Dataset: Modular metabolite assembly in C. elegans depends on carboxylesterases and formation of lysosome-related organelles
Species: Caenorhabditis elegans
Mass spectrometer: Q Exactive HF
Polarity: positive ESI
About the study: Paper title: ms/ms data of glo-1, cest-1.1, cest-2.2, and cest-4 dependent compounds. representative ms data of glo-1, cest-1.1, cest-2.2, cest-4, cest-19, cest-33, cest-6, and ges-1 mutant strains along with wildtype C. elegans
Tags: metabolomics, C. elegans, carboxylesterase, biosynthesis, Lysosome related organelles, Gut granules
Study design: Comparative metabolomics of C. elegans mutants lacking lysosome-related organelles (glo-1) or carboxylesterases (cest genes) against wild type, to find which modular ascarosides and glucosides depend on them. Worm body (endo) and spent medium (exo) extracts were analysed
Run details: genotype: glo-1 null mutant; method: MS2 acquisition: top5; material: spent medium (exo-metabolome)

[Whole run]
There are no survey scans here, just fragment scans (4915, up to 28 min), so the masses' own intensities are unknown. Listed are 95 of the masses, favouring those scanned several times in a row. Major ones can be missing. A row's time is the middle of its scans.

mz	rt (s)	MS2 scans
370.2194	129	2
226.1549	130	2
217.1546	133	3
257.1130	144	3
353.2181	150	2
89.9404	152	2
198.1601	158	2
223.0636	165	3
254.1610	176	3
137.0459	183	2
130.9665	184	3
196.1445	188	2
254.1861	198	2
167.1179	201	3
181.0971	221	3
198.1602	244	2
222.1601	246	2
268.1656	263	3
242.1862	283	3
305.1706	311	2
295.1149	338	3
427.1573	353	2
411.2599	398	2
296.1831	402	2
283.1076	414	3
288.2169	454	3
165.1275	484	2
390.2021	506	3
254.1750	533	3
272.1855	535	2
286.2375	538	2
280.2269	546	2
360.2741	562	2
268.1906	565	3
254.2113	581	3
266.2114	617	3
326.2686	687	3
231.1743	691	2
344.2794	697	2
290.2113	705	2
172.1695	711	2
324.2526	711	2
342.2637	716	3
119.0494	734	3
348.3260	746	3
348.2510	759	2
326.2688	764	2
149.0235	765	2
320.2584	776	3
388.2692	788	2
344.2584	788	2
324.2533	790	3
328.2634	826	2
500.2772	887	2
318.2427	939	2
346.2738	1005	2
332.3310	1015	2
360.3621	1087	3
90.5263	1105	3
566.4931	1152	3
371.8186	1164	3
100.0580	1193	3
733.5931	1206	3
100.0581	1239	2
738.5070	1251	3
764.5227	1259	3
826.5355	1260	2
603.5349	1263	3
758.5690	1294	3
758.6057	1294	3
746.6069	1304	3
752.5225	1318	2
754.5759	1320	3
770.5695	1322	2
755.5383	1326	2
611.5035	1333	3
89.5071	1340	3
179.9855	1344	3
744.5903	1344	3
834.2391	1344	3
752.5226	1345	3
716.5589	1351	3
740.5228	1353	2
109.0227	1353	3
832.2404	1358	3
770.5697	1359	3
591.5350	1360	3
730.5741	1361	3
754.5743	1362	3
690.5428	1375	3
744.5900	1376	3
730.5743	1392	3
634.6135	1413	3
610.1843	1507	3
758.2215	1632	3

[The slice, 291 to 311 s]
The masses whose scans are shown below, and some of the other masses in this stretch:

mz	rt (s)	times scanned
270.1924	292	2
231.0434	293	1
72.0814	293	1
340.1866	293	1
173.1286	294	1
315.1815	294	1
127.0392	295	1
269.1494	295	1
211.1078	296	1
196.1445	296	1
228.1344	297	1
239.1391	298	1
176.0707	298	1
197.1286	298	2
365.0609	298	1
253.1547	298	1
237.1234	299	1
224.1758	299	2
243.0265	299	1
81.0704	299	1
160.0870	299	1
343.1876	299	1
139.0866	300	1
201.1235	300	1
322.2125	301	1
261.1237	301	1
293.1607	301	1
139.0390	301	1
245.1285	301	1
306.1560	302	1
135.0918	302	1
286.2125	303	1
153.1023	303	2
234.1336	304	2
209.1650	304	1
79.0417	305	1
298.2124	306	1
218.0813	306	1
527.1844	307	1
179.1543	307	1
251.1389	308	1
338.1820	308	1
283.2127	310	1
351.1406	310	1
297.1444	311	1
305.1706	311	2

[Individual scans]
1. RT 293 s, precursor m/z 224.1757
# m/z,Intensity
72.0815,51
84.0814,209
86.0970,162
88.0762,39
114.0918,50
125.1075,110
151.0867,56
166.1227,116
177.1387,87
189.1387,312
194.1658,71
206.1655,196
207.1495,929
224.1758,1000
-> Ion C12H22N3O+, likely [M+H]+ of C12H21N3O; structure open.
Peak assignments:
  72.0815: C4H10N+ (C8H12N2O lost)
  84.0814: C5H10N+ (C7H12N2O lost)
  86.0970: C5H12N+ (C7H10N2O lost)
  88.0762: C4H10NO+ (C8H12N2 lost)
  114.0918: C6H12NO+ (C6H10N2 lost)
  125.1075: C7H13N2+ (C5H9NO lost)
  151.0867: C8H11N2O+ (C4H11N lost)
  166.1227: C10H16NO+ (C2H6N2 lost)
  177.1387: C11H17N2+ (CH5NO lost)
  189.1387: C12H17N2+ (H2O + NH3 lost)
  194.1658: C11H20N3+ (CH2O lost)
  206.1655: C12H20N3+ (H2O lost)
  207.1495: C12H19N2O+ (NH3 lost)
  224.1758: precursor

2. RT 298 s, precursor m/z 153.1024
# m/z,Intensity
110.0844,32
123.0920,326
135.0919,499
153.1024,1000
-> Ion C8H13N2O+, likely [M+H]+ of C8H12N2O; structure open.
Peak assignments:
  123.0920: C7H11N2+ (CH2O lost)
  135.0919: C8H11N2+ (H2O lost)
  153.1024: precursor

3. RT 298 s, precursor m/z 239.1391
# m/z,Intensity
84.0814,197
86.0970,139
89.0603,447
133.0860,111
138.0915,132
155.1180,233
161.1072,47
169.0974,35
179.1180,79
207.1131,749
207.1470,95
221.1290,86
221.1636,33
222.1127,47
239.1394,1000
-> Ion C12H19N2O3+, likely [M+H]+ of C12H18N2O3; structure open.
Peak assignments:
  84.0814: C5H10N+ (C7H9NO3 lost)
  86.0970: C5H12N+ (C7H7NO3 lost)
  138.0915: C8H12NO+ (C4H7NO2 lost)
  155.1180: C8H15N2O+ (C4H4O2 lost)
  161.1072: C10H13N2+ (C2H6O3 lost)
  169.0974: C8H13N2O2+ (C4H6O lost)
  179.1180: C10H15N2O+ (C2H4O2 lost)
  207.1131: C11H15N2O2+ (CH4O lost)
  221.1290: C12H17N2O2+ (H2O lost)
  222.1127: C12H16NO3+ (NH3 lost)
  239.1394: precursor

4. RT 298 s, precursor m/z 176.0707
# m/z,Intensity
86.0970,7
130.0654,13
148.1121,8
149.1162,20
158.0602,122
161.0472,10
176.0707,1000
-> Ion C10H10NO2+, likely [M+H]+ of C10H9NO2; structure open.
Peak assignments:
  130.0654: C9H8N+ (CH2O2 lost)
  158.0602: C10H8NO+ (H2O lost)
  176.0707: precursor

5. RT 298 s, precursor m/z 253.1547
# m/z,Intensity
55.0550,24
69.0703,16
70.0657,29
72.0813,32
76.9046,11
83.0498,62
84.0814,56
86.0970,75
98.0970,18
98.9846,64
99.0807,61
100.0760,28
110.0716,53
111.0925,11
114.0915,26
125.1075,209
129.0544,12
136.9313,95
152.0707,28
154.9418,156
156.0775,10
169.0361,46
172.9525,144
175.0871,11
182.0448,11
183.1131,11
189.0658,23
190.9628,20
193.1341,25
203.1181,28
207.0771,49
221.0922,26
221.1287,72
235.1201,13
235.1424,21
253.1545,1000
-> Ion formula probably C13H21N2O3+.
Peak assignments:
  55.0550: C4H7+ (C9H14N2O3 lost)
  69.0703: C5H9+ (C8H12N2O3 lost)
  70.0657: C4H8N+ (C9H13NO3 lost)
  72.0813: C4H10N+ (C9H11NO3 lost)
  83.0498: C5H7O+ (C8H14N2O2 lost)
  84.0814: C5H10N+ (C8H11NO3 lost)
  86.0970: C5H12N+ (C8H9NO3 lost)
  98.0970: C6H12N+ (C7H9NO3 lost)
  99.0807: C6H11O+ (C7H10N2O2 lost)
  100.0760: C5H10NO+ (C8H11NO2 lost)
  111.0925: C6H11N2+ (C7H10O3 lost)
  114.0915: C6H12NO+ (C7H9NO2 lost)
  125.1075: C7H13N2+ (C6H8O3 lost)
  129.0544: C6H9O3+ (C7H12N2 lost)
  152.0707: C8H10NO2+ (C5H11NO lost)
  175.0871: C10H11N2O+
  183.1131: C9H15N2O2+ (C4H6O lost)
  193.1341: C11H17N2O+ (C2H4O2 lost)
  203.1181: C12H15N2O+
  221.1287: C12H17N2O2+ (CH4O lost)
  253.1545: precursor

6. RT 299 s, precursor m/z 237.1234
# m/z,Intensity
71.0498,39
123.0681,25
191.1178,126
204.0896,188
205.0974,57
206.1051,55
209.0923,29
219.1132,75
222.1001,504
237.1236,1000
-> The ion is C12H17N2O3+.
Peak assignments:
  71.0498: C4H7O+ (C8H10N2O2 lost)
  191.1178: C11H15N2O+ (CH2O2 lost)
  204.0896: C11H12N2O2+•
  205.0974: C11H13N2O2+ (CH4O lost)
  206.1051: C11H14N2O2+•
  209.0923: C10H13N2O3+ (C2H4 lost)
  219.1132: C12H15N2O2+ (H2O lost)
  222.1001: C11H14N2O3+•
  237.1236: precursor

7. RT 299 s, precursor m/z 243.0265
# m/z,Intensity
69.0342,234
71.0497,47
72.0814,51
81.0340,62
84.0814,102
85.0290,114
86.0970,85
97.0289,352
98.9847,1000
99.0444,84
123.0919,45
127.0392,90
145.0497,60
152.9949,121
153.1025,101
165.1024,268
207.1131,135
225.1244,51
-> Small ions: 99.0444 C5H7O2+, 97.0289 C5H5O2+, 85.0290 C4H5O2+, 81.0340 C5H5O+, 69.0342 C4H5O+.

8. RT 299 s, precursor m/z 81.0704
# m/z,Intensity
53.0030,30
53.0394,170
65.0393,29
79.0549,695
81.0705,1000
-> Losses from the precursor: C2H4 to 53.0394. Small ions: 79.0549 C6H7+.

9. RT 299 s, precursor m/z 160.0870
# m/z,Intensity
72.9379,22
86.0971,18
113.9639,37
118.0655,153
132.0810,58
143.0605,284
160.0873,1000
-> Ion C9H10N3+, likely [M+H]+ of C9H9N3; structure open.
Ranked candidates for C9H9N3 [M+H]+:
  1H-indole-3-carboximidamide, N=C(N)c1c[nH]c2ccccc12: 27%
  none of these: 73%
Peak assignments:
  118.0655: C8H8N+ (CH2N2 lost)
  143.0605: C9H7N2+ (NH3 lost)
  160.0873: precursor

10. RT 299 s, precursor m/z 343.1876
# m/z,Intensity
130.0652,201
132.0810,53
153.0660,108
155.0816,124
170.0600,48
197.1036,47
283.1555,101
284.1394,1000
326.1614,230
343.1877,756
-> [M+H]+ of C17H22N6O2; a weak lead is NC(N)=NCCCC1NC(=O)C(Cc2c[nH]c3ccccc23)NC1=O or something close to it. Class: Indoles and derivatives.
Peak assignments:
  130.0652: C9H8N+
  132.0810: C9H10N+
  153.0660: C7H9N2O2+ (C10H14N4 lost)
  155.0816: C7H11N2O2+ (C10H12N4 lost)
  170.0600: C11H8NO+ (C6H15N5O lost)
  197.1036: C8H13N4O2+ (C9H10N2 lost)
  284.1394: C14H16N6O+•
  343.1877: precursor

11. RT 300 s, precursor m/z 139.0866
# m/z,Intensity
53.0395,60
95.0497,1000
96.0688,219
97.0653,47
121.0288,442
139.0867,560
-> The ion is C7H11N2O+.
Peak assignments:
  53.0395: C4H5+ (C3H6N2O lost)
  95.0497: C6H7O+ (CH4N2 lost)
  97.0653: C6H9O+ (CH2N2 lost)
  139.0867: precursor

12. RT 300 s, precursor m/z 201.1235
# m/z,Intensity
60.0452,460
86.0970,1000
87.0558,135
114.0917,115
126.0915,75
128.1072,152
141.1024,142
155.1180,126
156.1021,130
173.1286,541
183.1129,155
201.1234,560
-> Ion C9H17N2O3+, likely [M+H]+ of C9H16N2O3; structure open. Class: Carboxylic acids and derivatives.
Peak assignments:
  60.0452: C2H6NO+ (C7H11NO2 lost)
  86.0970: C5H12N+ (C4H5NO3 lost)
  87.0558: C3H7N2O+ (C6H10O2 lost)
  114.0917: C6H12NO+ (C3H5NO2 lost)
  126.0915: C7H12NO+ (C2H5NO2 lost)
  128.1072: C7H14NO+ (C2H3NO2 lost)
  141.1024: C7H13N2O+ (C2H4O2 lost)
  155.1180: C8H15N2O+ (CH2O2 lost)
  156.1021: C8H14NO2+ (CH3NO lost)
  173.1286: C8H17N2O2+ (CO lost)
  183.1129: C9H15N2O2+ (H2O lost)
  201.1234: precursor

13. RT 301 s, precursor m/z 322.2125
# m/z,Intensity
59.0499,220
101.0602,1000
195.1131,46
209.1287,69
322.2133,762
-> Ion C17H28N3O3+, likely [M+H]+ of C17H27N3O3; structure open.
Ranked candidates for C17H27N3O3 [M+H]+:
  CCNC(=NCc1ccc(OCCCC(=O)OC)cc1)NCC: 13%
  none of these: 87%
Peak assignments:
  59.0499: C3H7O+
  101.0602: C5H9O2+
  195.1131: C10H15N2O2+ (C7H13NO lost)
  209.1287: C11H17N2O2+ (C6H11NO lost)
  322.2133: precursor

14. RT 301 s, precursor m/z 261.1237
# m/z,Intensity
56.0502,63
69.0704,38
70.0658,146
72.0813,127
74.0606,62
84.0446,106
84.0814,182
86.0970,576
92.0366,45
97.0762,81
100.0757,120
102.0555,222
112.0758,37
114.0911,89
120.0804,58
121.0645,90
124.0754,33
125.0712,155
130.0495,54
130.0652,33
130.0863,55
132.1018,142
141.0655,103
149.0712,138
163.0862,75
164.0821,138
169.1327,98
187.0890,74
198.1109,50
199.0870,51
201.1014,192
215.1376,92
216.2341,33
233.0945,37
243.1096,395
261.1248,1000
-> Ion formula probably C14H17N2O3+.
Peak assignments:
  56.0502: C3H6N+
  69.0704: C5H9+ (C9H8N2O3 lost)
  70.0658: C4H8N+ (C10H9NO3 lost)
  72.0813: C4H10N+ (C10H7NO3 lost)
  74.0606: C3H8NO+ (C11H9NO2 lost)
  84.0446: C4H6NO+ (C10H11NO2 lost)
  84.0814: C5H10N+ (C9H7NO3 lost)
  86.0970: C5H12N+ (C9H5NO3 lost)
  97.0762: C5H9N2+ (C9H8O3 lost)
  100.0757: C5H10NO+ (C9H7NO2 lost)
  102.0555: C4H8NO2+ (C10H9NO lost)
  112.0758: C6H10NO+ (C8H7NO2 lost)
  114.0911: C6H12NO+ (C8H5NO2 lost)
  120.0804: C8H10N+ (C6H7NO3 lost)
  121.0645: C8H9O+ (C6H8N2O2 lost)
  124.0754: C7H10NO+ (C7H7NO2 lost)
  125.0712: C6H9N2O+ (C8H8O2 lost)
  130.0495: C5H8NO3+ (C9H9N lost)
  130.0652: C9H8N+ (C5H9NO3 lost)
  130.0863: C6H12NO2+ (C8H5NO lost)
  141.0655: C6H9N2O2+ (C8H8O lost)
  149.0712: C8H9N2O+ (C6H8O2 lost)
  199.0870: C12H11N2O+ (C2H6O2 lost)
  261.1248: precursor

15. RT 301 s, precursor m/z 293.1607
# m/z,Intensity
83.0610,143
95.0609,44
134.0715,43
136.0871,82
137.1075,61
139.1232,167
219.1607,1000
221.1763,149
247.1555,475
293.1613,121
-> The ion is C14H21N4O3+. Class: Carboxylic acids and derivatives.
Ranked candidates for C14H20N4O3 [M+H]+:
  CC(C)CC1NC=CN(C(Cc2cnc[nH]2)C(=O)O)C1=O (in silico): 10%
  none of these: 90%
Peak assignments:
  83.0610: C4H7N2+
  95.0609: C5H7N2+ (C9H14N2O3 lost)
  134.0715: C7H8N3+ (C7H13NO3 lost)
  136.0871: C7H10N3+ (C7H11NO3 lost)
  137.1075: C8H13N2+ (C6H8N2O3 lost)
  139.1232: C8H15N2+ (C6H6N2O3 lost)
  219.1607: C12H19N4+ (C2H2O3 lost)
  221.1763: C12H21N4+ (C2O3 lost)
  247.1555: C13H19N4O+ (CH2O2 lost)
  293.1613: precursor

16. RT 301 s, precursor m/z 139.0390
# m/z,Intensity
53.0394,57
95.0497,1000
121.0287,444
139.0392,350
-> Ion C7H7O3+, likely [M+H]+ of C7H6O3; structure open.
Ranked candidates for C7H6O3 [M+H]+:
  4-Hydroxybenzoic acid, O=C(O)c1ccc(O)cc1: 34%
  Salicylic acid, O=C(O)c1ccccc1O: 10%
  none of these: 56%
Peak assignments:
  53.0394: C4H5+ (C3H2O3 lost)
  95.0497: C6H7O+ (CO2 lost)
  121.0287: C7H5O2+ (H2O lost)
  139.0392: precursor

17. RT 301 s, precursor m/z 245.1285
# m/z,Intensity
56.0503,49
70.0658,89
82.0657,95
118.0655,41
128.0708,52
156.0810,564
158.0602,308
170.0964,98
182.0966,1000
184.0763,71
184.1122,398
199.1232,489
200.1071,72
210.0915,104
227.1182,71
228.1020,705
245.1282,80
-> Ion C14H17N2O2+, likely [M+H]+ of C14H16N2O2; structure open.
Ranked candidates for C14H16N2O2 [M+H]+:
  6-(1H-indol-3-yl)piperidine-2-carboxylic acid, O=C(O)C1CCCC(c2c[nH]c3ccccc23)N1: 44%
  6-(1H-indol-2-yl)piperidine-2-carboxylic acid, O=C(O)C1CCCC(c2cc3ccccc3[nH]2)N1: 7%
  2-amino-2-[1-(1H-indol-3-ylmethyl)cyclopropyl]acetic acid, NC(C(=O)O)C1(Cc2c[nH]c3ccccc23)CC1: 7%
  none of these: 42%
Peak assignments:
  56.0503: C3H6N+ (C11H11NO2 lost)
  70.0658: C4H8N+ (C10H9NO2 lost)
  82.0657: C5H8N+ (C9H9NO2 lost)
  118.0655: C8H8N+ (C6H9NO2 lost)
  128.0708: C6H10NO2+ (C8H7N lost)
  156.0810: C11H10N+ (C3H7NO2 lost)
  158.0602: C10H8NO+ (C4H9NO lost)
  170.0964: C12H12N+ (C2H5NO2 lost)
  182.0966: C13H12N+ (CH5NO2 lost)
  184.0763: C12H10NO+ (C2H7NO lost)
  184.1122: C13H14N+ (CH3NO2 lost)
  199.1232: C13H15N2+ (CH2O2 lost)
  200.1071: C13H14NO+ (CH3NO lost)
  210.0915: C14H12NO+ (H2O + NH3 lost)
  227.1182: C14H15N2O+ (H2O lost)
  228.1020: C14H14NO2+ (NH3 lost)
  245.1282: precursor

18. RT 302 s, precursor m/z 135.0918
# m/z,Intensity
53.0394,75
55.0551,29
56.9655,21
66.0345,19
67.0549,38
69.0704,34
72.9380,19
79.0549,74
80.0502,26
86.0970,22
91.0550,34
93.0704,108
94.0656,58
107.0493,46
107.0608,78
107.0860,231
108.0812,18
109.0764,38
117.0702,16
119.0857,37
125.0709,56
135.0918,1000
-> The ion is C8H11N2+.
Peak assignments:
  53.0394: C4H5+ (C4H6N2 lost)
  55.0551: C4H7+ (C4H4N2 lost)
  66.0345: C4H4N+ (C4H7N lost)
  67.0549: C5H7+ (C3H4N2 lost)
  69.0704: C5H9+ (C3H2N2 lost)
  79.0549: C6H7+ (C2H4N2 lost)
  80.0502: C5H6N+ (C3H5N lost)
  91.0550: C7H7+ (CH4N2 lost)
  93.0704: C7H9+ (CH2N2 lost)
  94.0656: C6H8N+ (C2H3N lost)
  107.0608: C6H7N2+ (C2H4 lost)
  108.0812: C7H10N+ (HCN lost)
  109.0764: C6H9N2+ (C2H2 lost)
  135.0918: precursor

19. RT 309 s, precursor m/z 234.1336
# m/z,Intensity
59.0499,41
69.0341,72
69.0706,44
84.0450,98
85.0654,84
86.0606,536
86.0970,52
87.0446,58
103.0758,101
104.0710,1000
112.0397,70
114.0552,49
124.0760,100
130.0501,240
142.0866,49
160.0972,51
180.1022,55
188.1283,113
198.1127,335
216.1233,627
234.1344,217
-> [M+H]+ of C10H19NO5. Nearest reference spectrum Hopantenic acid, CC(C)(CO)C(O)C(=O)NCCCC(=O)O; the fit is partial, so an isomer is as likely. Class: Carboxylic acids and derivatives.
Peak assignments:
  59.0499: C3H7O+ (C7H13NO4 lost)
  69.0341: C4H5O+ (C6H15NO4 lost)
  69.0706: C5H9+ (C5H11NO5 lost)
  84.0450: C4H6NO+ (C6H14O4 lost)
  85.0654: C5H9O+ (C5H11NO4 lost)
  86.0606: C4H8NO+ (C6H12O4 lost)
  87.0446: C4H7O2+ (C6H13NO3 lost)
  103.0758: C5H11O2+ (C5H9NO3 lost)
  104.0710: C4H10NO2+ (C6H10O3 lost)
  112.0397: C5H6NO2+
  130.0501: C5H8NO3+ (C5H12O2 lost)
  180.1022: C10H14NO2+ (3 H2O lost)
  198.1127: C10H16NO3+ (2 H2O lost)
  216.1233: C10H18NO4+ (H2O lost)
  234.1344: precursor

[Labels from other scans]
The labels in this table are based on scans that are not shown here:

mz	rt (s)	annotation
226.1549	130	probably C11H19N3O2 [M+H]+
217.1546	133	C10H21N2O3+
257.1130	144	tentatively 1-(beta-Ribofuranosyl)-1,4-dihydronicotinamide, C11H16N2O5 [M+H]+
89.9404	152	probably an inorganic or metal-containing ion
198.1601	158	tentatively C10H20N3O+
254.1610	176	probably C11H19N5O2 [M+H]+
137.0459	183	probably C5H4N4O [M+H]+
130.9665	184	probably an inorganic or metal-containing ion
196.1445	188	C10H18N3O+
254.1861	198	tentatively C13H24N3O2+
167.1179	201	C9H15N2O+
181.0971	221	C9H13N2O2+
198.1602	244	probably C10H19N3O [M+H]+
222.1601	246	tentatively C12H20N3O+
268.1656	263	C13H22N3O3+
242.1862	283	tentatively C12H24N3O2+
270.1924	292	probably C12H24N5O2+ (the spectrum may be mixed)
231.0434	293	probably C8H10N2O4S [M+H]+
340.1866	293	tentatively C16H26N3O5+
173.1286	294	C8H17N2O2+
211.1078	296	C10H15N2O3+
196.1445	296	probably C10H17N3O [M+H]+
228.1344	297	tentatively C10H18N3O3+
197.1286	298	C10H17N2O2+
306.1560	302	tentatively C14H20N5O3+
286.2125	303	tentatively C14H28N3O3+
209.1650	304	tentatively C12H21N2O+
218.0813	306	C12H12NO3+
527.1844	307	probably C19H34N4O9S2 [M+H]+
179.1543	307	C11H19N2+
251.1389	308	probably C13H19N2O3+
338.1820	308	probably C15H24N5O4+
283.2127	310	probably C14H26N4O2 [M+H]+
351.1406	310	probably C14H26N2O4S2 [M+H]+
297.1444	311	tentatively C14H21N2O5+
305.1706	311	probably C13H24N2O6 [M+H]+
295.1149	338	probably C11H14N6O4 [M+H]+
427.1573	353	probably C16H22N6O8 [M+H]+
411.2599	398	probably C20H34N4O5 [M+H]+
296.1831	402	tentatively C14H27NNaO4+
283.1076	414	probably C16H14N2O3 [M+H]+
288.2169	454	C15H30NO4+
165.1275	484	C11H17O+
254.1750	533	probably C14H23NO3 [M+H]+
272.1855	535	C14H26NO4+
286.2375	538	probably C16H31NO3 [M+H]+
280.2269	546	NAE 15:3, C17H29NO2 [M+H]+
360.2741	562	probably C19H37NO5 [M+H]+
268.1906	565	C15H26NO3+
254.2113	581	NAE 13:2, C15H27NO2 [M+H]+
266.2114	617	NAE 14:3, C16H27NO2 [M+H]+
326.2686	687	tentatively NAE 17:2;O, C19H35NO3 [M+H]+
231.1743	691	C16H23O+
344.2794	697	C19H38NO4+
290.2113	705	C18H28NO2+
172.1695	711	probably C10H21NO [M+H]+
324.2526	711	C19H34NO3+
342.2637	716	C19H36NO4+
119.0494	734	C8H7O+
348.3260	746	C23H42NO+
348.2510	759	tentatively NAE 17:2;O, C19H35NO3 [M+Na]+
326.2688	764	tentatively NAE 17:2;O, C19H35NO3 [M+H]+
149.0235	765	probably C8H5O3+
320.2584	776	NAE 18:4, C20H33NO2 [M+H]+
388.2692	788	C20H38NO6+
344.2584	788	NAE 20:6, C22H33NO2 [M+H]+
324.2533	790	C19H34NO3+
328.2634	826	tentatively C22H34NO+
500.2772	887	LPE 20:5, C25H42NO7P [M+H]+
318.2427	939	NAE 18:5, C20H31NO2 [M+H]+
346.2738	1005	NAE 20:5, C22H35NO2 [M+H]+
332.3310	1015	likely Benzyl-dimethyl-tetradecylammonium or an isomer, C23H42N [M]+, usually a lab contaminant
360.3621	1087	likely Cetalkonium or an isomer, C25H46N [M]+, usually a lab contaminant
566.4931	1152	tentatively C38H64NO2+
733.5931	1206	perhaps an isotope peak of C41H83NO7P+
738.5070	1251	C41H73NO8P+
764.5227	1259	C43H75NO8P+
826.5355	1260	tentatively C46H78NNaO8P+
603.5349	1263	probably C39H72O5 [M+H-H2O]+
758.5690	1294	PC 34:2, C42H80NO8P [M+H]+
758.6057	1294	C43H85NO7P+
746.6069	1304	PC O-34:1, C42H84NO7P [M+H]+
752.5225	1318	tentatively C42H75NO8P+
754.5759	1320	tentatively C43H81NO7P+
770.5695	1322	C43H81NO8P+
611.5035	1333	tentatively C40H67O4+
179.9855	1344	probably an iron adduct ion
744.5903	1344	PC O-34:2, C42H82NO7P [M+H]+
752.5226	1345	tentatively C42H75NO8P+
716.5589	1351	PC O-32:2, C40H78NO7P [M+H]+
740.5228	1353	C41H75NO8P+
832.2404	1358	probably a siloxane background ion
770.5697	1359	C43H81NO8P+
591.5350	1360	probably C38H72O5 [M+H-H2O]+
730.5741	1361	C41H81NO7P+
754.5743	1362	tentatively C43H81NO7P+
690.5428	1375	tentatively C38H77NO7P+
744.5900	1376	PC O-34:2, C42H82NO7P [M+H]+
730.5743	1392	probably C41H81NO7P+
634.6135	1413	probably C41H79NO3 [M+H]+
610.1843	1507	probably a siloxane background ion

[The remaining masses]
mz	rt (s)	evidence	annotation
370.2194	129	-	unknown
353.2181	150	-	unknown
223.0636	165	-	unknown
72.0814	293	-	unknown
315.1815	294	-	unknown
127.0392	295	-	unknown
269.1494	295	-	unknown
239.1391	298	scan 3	probably C12H18N2O3 [M+H]+
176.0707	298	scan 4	probably C10H9NO2 [M+H]+
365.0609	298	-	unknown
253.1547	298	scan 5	tentatively C13H21N2O3+
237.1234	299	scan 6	C12H17N2O3+
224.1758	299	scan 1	probably C12H21N3O [M+H]+
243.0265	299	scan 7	unknown
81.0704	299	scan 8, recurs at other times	unknown (perhaps background, or a peak's tail)
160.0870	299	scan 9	probably C9H9N3 [M+H]+
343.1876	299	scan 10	tentatively NC(N)=NCCCC1NC(=O)C(Cc2c[nH]c3ccccc23)NC1=O or an isomer, C17H22N6O2 [M+H]+
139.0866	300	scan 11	C7H11N2O+
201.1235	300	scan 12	probably C9H16N2O3 [M+H]+
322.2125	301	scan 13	probably C17H27N3O3 [M+H]+
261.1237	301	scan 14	tentatively C14H17N2O3+
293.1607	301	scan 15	C14H21N4O3+
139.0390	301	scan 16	probably C7H6O3 [M+H]+
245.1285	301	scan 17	probably C14H16N2O2 [M+H]+
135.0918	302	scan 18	C8H11N2+
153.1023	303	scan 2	probably C8H12N2O [M+H]+
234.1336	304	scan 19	tentatively Hopantenic acid or an isomer, C10H19NO5 [M+H]+
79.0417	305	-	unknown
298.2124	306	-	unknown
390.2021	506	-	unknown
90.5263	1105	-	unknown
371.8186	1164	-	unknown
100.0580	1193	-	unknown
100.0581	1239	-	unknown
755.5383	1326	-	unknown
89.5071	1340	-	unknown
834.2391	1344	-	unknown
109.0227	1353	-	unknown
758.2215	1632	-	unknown